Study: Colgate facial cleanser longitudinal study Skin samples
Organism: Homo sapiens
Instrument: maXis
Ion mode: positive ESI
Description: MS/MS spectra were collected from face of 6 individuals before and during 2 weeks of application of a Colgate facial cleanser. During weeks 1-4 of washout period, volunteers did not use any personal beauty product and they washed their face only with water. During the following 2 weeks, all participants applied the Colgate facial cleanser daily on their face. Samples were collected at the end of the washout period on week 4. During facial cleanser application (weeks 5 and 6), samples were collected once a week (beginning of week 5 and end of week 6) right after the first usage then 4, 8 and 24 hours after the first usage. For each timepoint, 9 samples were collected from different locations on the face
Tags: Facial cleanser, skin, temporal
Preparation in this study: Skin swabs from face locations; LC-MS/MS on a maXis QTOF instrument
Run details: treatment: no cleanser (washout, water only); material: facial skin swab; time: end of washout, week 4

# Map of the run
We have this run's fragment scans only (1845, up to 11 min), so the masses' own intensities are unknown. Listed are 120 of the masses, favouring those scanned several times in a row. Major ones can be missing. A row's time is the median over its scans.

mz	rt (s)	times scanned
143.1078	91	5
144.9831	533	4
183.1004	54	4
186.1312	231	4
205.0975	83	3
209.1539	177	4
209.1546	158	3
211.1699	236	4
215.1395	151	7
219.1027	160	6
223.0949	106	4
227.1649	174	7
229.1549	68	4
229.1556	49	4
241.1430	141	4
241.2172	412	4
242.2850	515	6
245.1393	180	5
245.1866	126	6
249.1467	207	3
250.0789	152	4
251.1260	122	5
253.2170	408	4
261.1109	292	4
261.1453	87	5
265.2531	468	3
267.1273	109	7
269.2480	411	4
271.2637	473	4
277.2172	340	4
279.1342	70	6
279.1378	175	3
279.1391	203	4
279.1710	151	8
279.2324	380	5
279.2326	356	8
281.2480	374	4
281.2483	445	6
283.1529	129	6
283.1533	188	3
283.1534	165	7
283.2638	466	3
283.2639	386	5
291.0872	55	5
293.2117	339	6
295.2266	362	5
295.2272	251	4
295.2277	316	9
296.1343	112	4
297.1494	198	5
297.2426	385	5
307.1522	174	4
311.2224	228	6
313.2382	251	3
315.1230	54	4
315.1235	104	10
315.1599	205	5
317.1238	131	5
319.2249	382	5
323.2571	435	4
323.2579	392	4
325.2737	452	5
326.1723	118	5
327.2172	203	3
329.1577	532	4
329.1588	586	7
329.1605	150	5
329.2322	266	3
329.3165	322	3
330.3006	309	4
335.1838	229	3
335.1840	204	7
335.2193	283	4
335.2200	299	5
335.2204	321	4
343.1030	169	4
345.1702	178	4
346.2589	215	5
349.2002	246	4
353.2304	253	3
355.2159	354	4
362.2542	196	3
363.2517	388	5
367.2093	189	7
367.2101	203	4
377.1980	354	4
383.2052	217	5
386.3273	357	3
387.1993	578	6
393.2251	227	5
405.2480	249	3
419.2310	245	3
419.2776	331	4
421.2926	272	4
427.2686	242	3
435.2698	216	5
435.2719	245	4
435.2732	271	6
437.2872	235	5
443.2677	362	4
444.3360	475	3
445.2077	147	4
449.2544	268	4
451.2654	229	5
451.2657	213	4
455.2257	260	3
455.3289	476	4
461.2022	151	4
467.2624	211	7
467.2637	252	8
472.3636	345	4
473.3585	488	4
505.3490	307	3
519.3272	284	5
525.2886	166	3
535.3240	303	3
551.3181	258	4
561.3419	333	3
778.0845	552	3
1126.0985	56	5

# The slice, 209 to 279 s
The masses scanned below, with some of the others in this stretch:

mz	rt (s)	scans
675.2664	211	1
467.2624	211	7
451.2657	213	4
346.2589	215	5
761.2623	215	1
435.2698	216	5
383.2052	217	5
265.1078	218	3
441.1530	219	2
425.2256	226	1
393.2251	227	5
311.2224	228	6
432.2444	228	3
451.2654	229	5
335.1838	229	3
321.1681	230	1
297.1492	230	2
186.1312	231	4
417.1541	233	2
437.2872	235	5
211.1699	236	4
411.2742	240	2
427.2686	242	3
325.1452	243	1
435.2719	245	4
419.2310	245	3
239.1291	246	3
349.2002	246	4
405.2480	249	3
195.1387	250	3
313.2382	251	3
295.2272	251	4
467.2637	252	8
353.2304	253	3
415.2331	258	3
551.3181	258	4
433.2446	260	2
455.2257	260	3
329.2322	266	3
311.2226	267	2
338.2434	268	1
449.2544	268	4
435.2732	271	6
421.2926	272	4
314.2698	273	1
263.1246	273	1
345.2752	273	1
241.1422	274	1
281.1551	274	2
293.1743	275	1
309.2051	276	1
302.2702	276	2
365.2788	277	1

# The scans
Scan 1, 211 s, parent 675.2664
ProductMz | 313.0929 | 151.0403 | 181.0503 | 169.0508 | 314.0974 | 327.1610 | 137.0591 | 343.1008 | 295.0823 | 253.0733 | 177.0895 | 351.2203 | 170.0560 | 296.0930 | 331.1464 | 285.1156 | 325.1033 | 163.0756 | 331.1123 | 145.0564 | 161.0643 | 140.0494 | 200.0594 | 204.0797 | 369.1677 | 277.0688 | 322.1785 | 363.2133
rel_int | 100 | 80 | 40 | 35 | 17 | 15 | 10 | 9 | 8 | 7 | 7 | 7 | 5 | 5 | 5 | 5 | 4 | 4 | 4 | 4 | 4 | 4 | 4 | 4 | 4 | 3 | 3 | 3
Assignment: Likely formula C34H42O14 ([M+H]+, ion C34H43O14+).
Candidates for C34H42O14 [M+H]+, with the chance of each: COc1cc(CC(CO)C(CO)Cc2ccc(OC3OC(COC(=O)c4ccc(O)c(OC)c4)C(O)C(O)C3O)c(OC)c2)ccc1O: 44%; other: 56%
Fragment ions: m/z 137.0591 C8H9O2+; m/z 163.0756 C10H11O2+; m/z 177.0895 C11H13O2+; m/z 181.0503 C9H9O4+; m/z 285.1156 C10H21O9+; m/z 295.0823 C14H15O7+; m/z 313.0929 C14H17O8+; m/z 327.1610 C20H23O4+; m/z 331.1123 C25H15O+; m/z 331.1464 C26H19+; m/z 343.1008 C15H19O9+

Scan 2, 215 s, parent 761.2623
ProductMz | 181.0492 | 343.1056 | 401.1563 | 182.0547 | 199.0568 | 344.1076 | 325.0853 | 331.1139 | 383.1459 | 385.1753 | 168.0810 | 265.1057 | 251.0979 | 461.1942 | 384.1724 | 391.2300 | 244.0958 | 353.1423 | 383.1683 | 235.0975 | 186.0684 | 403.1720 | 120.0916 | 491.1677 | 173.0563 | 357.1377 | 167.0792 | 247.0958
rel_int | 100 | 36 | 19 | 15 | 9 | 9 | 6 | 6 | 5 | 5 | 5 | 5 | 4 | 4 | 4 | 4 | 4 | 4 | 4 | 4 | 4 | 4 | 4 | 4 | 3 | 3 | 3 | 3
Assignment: Likely formula C37H44O17 ([M+H]+, ion C37H45O17+). Class: Lignan glycosides.
Candidates for C37H44O17 [M+H]+, with the chance of each: COc1cc(C(=O)OCC2OC(Oc3c(OC)cc(C4OCC5C(c6cc(OC)c(O)c(OC)c6)OCC45)cc3OC)C(O)C(O)C2O)cc(OC)c1O (in silico): 21%; other: 79%
Fragment ions: m/z 181.0492 C9H9O4+; m/z 235.0975 C13H15O4+; m/z 265.1057 C14H17O5+; m/z 325.0853 C22H13O3+; m/z 331.1139 C25H15O+; m/z 353.1423 C14H25O10+; m/z 383.1459 C22H23O6+; m/z 383.1683 C19H27O8+; m/z 391.2300 C19H35O8+; m/z 461.1942 C28H29O6+

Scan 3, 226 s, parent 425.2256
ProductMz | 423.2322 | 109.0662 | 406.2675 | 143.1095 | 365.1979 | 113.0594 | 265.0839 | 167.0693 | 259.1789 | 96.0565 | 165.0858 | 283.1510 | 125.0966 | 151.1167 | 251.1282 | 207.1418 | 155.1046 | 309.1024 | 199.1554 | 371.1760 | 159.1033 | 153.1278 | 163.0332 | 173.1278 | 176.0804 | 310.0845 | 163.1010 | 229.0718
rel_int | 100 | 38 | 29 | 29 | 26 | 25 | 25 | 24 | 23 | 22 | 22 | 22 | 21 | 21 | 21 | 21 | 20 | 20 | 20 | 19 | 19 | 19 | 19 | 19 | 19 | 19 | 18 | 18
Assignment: Fragments with one fitting formula: 125.0966 C8H13O+.

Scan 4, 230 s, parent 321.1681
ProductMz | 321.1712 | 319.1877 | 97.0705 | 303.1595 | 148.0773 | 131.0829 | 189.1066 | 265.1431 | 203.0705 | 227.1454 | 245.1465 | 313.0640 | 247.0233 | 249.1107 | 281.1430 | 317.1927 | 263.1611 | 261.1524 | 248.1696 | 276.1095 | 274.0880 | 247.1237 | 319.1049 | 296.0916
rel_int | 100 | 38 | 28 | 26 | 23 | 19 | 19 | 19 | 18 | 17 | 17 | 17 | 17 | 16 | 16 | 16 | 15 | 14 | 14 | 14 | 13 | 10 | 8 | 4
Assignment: Losses from the precursor: H2O to 303.1595, C2H7N to 276.1095.

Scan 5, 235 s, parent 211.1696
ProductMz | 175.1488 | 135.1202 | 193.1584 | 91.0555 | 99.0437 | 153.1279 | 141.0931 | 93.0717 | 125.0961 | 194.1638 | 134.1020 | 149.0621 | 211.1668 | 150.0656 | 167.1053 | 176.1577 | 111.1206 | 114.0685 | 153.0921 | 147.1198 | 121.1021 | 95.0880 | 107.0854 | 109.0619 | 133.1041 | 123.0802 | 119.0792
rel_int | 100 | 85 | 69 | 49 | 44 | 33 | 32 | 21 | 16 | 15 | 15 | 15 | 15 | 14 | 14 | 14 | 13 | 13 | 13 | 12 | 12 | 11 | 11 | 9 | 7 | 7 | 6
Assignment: Likely formula C13H22O2 ([M+H]+, ion C13H23O2+).
Fragment ions: m/z 99.0437 C5H7O2+; m/z 107.0854 C8H11+; m/z 121.1021 C9H13+; m/z 123.0802 C8H11O+; m/z 125.0961 C8H13O+; m/z 153.0921 C9H13O2+; m/z 153.1279 C10H17O+; m/z 167.1053 C10H15O2+; m/z 175.1488 C13H19+; m/z 193.1584 C13H21O+; m/z 211.1668 precursor

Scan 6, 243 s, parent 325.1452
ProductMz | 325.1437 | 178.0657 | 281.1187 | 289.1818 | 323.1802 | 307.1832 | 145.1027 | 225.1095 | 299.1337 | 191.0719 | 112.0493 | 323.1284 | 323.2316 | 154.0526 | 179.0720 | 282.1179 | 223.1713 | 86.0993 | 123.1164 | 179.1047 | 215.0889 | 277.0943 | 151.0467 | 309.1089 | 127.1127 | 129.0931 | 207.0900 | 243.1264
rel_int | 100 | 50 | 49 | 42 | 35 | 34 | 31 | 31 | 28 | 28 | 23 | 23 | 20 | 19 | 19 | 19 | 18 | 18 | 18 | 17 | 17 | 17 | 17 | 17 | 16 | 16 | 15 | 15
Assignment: Best ion formula, uncertain: C20H21O4+. This scan alone may not settle the call. Some main peaks are unassigned, so the spectrum may be mixed.

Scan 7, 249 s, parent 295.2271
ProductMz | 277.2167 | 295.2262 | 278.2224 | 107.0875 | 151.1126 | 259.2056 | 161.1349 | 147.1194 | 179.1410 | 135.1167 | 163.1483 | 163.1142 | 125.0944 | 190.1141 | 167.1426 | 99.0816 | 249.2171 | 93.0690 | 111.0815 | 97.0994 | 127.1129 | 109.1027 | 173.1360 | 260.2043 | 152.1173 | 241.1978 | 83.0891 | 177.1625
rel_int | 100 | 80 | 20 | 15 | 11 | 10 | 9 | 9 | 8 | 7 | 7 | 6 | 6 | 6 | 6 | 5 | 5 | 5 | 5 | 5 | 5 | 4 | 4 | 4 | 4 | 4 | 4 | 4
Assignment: The ion is C18H31O3+.
Fragment ions: m/z 93.0690 C7H9+; m/z 99.0816 C6H11O+; m/z 111.0815 C7H11O+; m/z 127.1129 C8H15O+; m/z 135.1167 C10H15+; m/z 151.1126 C10H15O+; m/z 163.1483 C12H19+; m/z 167.1426 C11H19O+; m/z 259.2056 C18H27O+; m/z 277.2167 C18H29O2+; m/z 295.2262 precursor

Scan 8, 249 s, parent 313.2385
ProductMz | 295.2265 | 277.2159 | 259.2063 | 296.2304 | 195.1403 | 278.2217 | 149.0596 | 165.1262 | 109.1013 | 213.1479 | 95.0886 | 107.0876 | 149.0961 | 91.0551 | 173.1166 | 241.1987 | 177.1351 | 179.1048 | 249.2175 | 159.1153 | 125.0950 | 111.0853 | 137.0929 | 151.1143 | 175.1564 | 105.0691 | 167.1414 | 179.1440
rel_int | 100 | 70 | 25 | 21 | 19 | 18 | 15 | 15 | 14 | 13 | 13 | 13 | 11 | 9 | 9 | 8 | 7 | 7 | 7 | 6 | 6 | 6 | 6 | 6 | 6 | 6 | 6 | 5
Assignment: The ion is C18H33O4+.
Fragment ions: m/z 91.0551 C7H7+; m/z 105.0691 C8H9+; m/z 109.1013 C8H13+; m/z 125.0950 C8H13O+; m/z 149.0596 C9H9O2+; m/z 149.0961 C10H13O+; m/z 159.1153 C12H15+; m/z 165.1262 C11H17O+; m/z 167.1414 C11H19O+; m/z 173.1166 C9H17O3+; m/z 179.1440 C12H19O+; m/z 213.1479 C12H21O3+; m/z 259.2063 C18H27O+; m/z 277.2159 C18H29O2+; m/z 295.2265 C18H31O3+

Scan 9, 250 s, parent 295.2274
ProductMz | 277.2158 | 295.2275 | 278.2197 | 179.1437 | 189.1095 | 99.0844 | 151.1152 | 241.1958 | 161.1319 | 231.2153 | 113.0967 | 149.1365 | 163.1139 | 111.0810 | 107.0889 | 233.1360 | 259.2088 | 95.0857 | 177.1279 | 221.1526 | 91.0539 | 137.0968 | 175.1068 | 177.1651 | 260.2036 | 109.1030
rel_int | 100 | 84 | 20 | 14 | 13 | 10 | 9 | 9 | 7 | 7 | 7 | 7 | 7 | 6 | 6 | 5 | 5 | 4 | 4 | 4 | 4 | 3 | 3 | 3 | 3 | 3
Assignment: Likely formula C18H30O3 ([M+H]+, ion C18H31O3+).
Fragment ions: m/z 95.0857 C7H11+; m/z 111.0810 C7H11O+; m/z 113.0967 C7H13O+; m/z 161.1319 C12H17+; m/z 177.1279 C12H17O+; m/z 179.1437 C12H19O+; m/z 241.1958 C18H25+; m/z 277.2158 C18H29O2+; m/z 295.2275 precursor

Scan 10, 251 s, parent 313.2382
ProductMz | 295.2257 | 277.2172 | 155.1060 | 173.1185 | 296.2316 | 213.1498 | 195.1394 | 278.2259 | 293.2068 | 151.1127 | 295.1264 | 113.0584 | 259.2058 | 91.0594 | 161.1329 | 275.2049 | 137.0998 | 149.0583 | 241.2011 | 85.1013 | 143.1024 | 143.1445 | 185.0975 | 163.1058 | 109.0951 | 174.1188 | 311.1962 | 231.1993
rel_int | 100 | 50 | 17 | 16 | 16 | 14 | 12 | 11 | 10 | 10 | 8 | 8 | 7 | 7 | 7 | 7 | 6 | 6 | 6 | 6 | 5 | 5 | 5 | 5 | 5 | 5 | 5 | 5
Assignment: Best ion formula, uncertain: C18H33O4+.
Fragment ions: m/z 85.1013 C6H13+; m/z 113.0584 C6H9O2+; m/z 149.0583 C9H9O2+; m/z 151.1127 C10H15O+; m/z 155.1060 C9H15O2+; m/z 161.1329 C12H17+; m/z 213.1498 C12H21O3+; m/z 259.2058 C18H27O+; m/z 277.2172 C18H29O2+; m/z 295.2257 C18H31O3+

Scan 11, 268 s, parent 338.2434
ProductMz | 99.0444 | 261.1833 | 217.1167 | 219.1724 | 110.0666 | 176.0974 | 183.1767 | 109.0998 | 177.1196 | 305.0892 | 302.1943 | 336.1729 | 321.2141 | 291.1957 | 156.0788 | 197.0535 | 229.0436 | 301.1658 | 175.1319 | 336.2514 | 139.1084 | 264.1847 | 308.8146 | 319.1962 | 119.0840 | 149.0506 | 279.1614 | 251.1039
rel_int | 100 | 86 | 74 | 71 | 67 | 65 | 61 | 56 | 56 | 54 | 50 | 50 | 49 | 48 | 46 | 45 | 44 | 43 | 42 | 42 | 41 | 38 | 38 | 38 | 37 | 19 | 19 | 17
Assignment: The ion is C18H32N3O3+. This scan alone may not settle the call.

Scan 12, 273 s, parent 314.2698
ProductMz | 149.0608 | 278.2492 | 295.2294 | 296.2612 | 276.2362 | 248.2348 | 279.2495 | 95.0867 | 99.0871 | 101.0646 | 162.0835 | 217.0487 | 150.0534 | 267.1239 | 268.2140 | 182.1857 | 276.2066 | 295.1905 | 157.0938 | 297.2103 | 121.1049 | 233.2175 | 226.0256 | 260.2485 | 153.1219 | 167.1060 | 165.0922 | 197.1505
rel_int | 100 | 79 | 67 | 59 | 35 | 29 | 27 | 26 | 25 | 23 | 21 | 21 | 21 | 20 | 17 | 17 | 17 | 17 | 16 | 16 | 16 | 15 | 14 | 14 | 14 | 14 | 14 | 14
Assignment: Losses from the precursor: 2 H2O to 278.2492. Fragments with one fitting formula: 95.0867 C7H11+.

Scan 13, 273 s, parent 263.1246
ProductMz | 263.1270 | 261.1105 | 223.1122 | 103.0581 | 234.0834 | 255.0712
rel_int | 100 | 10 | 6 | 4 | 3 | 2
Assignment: Best ion formula, uncertain: C13H20NaO4+. This scan alone may not settle the call.

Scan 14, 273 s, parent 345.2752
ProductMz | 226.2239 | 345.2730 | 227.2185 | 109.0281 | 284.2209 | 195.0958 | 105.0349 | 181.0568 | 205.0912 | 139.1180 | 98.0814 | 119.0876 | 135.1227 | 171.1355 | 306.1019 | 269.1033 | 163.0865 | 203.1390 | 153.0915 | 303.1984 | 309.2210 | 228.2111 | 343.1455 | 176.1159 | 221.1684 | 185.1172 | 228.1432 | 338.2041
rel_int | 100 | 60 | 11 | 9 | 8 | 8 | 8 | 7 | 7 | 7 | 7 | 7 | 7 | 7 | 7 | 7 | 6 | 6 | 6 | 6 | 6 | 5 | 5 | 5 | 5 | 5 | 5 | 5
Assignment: Best ion formula, uncertain: C18H37N2O4+. This scan alone may not settle the call.

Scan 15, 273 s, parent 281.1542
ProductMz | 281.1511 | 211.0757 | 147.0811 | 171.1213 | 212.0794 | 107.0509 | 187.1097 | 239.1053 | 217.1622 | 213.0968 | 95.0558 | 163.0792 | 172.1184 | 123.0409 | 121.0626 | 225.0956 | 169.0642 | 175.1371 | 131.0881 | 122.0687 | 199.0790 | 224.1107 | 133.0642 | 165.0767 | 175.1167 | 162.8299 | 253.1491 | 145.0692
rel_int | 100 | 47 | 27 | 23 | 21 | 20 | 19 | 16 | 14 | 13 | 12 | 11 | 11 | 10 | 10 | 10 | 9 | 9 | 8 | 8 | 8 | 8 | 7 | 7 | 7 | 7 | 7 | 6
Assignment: Best ion formula, uncertain: C19H21O2+.

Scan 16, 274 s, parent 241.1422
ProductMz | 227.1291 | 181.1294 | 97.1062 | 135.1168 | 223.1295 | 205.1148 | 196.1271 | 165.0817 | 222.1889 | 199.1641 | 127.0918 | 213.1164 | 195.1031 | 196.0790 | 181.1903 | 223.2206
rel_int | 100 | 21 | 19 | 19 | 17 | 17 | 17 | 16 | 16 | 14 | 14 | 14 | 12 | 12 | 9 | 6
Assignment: Best ion formula, uncertain: C13H21O4+. This scan alone may not settle the call.

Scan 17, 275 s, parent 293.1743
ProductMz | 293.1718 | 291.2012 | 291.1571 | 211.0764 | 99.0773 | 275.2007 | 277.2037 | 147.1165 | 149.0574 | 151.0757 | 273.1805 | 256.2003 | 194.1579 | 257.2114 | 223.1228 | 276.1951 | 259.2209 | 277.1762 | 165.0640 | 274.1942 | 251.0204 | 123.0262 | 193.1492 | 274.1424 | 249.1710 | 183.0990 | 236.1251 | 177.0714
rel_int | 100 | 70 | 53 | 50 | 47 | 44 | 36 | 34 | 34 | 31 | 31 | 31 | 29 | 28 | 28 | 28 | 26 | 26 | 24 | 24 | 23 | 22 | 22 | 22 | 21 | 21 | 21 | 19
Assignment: Best ion formula, uncertain: C17H25O4+. This scan alone may not settle the call. Some main peaks are unassigned, so the spectrum may be mixed.

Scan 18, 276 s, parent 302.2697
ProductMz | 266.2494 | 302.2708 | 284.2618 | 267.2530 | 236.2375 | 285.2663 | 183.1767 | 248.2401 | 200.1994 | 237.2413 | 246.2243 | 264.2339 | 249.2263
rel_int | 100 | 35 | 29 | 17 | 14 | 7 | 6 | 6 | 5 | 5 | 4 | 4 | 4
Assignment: Tentatively the lipid SPB 17:1;O3 (C17H35NO3, [M+H]+).
Fragment ions: m/z 200.1994 C12H26NO+; m/z 236.2375 C16H30N+; m/z 266.2494 C17H32NO+; m/z 302.2708 precursor

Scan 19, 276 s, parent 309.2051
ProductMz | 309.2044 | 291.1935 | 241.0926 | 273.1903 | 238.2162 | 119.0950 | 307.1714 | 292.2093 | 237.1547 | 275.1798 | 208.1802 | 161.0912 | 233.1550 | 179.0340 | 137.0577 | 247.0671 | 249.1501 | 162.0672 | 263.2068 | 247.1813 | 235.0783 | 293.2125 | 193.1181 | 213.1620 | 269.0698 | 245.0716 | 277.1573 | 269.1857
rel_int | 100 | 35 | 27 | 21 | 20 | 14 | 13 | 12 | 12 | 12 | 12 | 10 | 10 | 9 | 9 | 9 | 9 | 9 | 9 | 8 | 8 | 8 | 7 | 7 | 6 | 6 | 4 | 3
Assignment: Best ion formula, uncertain: C18H29O4+.

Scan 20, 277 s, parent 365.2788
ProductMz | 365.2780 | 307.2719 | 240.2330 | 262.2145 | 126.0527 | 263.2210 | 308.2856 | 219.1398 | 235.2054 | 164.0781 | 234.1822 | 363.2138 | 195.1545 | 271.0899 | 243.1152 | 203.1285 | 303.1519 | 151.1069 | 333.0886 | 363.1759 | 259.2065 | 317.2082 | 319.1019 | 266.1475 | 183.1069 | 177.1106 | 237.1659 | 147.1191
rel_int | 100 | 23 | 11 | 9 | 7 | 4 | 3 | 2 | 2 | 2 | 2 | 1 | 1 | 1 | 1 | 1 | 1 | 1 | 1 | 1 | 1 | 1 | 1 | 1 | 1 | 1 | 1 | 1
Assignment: [M+Na]+ of C19H38N2O3; probably Lauramidopropyl betaine, CCCCCCCCCCCC(=O)NCCC[N+](C)(C)CC(=O)[O-] or a near isomer. Class: Carboxylic acids and derivatives.
Fragment ions: m/z 126.0527 C4H9NNaO2+; m/z 151.1069 C5H15N2O3+; m/z 234.1822 C13H25NNaO+; m/z 235.2054 C16H27O+; m/z 240.2330 C15H30NO+; m/z 259.2065 C18H27O+; m/z 365.2780 precursor

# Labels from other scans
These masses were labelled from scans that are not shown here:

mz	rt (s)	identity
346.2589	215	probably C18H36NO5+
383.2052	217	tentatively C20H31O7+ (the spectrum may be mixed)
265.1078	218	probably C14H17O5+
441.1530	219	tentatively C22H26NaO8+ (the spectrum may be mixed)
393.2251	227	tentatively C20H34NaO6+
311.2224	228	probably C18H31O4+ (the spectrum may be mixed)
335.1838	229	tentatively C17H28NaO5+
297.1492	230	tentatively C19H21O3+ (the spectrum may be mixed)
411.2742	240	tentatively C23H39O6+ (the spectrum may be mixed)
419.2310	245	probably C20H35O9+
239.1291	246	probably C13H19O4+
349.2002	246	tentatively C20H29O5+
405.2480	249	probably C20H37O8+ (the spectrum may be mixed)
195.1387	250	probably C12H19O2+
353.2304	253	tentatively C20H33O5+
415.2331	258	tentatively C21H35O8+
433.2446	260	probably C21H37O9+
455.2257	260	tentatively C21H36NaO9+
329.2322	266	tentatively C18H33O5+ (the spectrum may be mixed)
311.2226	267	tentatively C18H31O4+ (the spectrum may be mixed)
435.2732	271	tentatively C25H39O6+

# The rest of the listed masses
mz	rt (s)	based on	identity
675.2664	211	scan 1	probably C34H42O14 [M+H]+
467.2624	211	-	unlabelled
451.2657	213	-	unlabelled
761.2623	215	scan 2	probably C37H44O17 [M+H]+
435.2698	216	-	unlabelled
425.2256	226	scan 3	unlabelled
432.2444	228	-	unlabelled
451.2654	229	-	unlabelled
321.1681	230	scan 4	unlabelled
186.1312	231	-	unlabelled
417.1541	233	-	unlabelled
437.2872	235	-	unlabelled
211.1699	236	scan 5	probably C13H22O2 [M+H]+
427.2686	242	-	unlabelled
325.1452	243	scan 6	tentatively C20H21O4+ (the spectrum may be mixed)
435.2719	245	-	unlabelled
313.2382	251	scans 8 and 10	C18H33O4+
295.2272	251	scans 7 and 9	probably C18H30O3 [M+H]+
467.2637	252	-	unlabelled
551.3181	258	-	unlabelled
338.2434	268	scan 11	probably C18H32N3O3+
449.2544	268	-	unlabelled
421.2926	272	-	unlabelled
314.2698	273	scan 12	unlabelled
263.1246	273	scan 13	tentatively C13H20NaO4+
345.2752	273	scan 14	tentatively C18H37N2O4+
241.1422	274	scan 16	tentatively C13H21O4+
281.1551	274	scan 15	tentatively C19H21O2+
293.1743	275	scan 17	tentatively C17H25O4+ (the spectrum may be mixed)
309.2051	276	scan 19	tentatively C18H29O4+
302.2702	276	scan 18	tentatively SPB 17:1;O3, C17H35NO3 [M+H]+
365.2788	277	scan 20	likely Lauramidopropyl betaine or an isomer, C19H38N2O3 [M+Na]+, usually a lab contaminant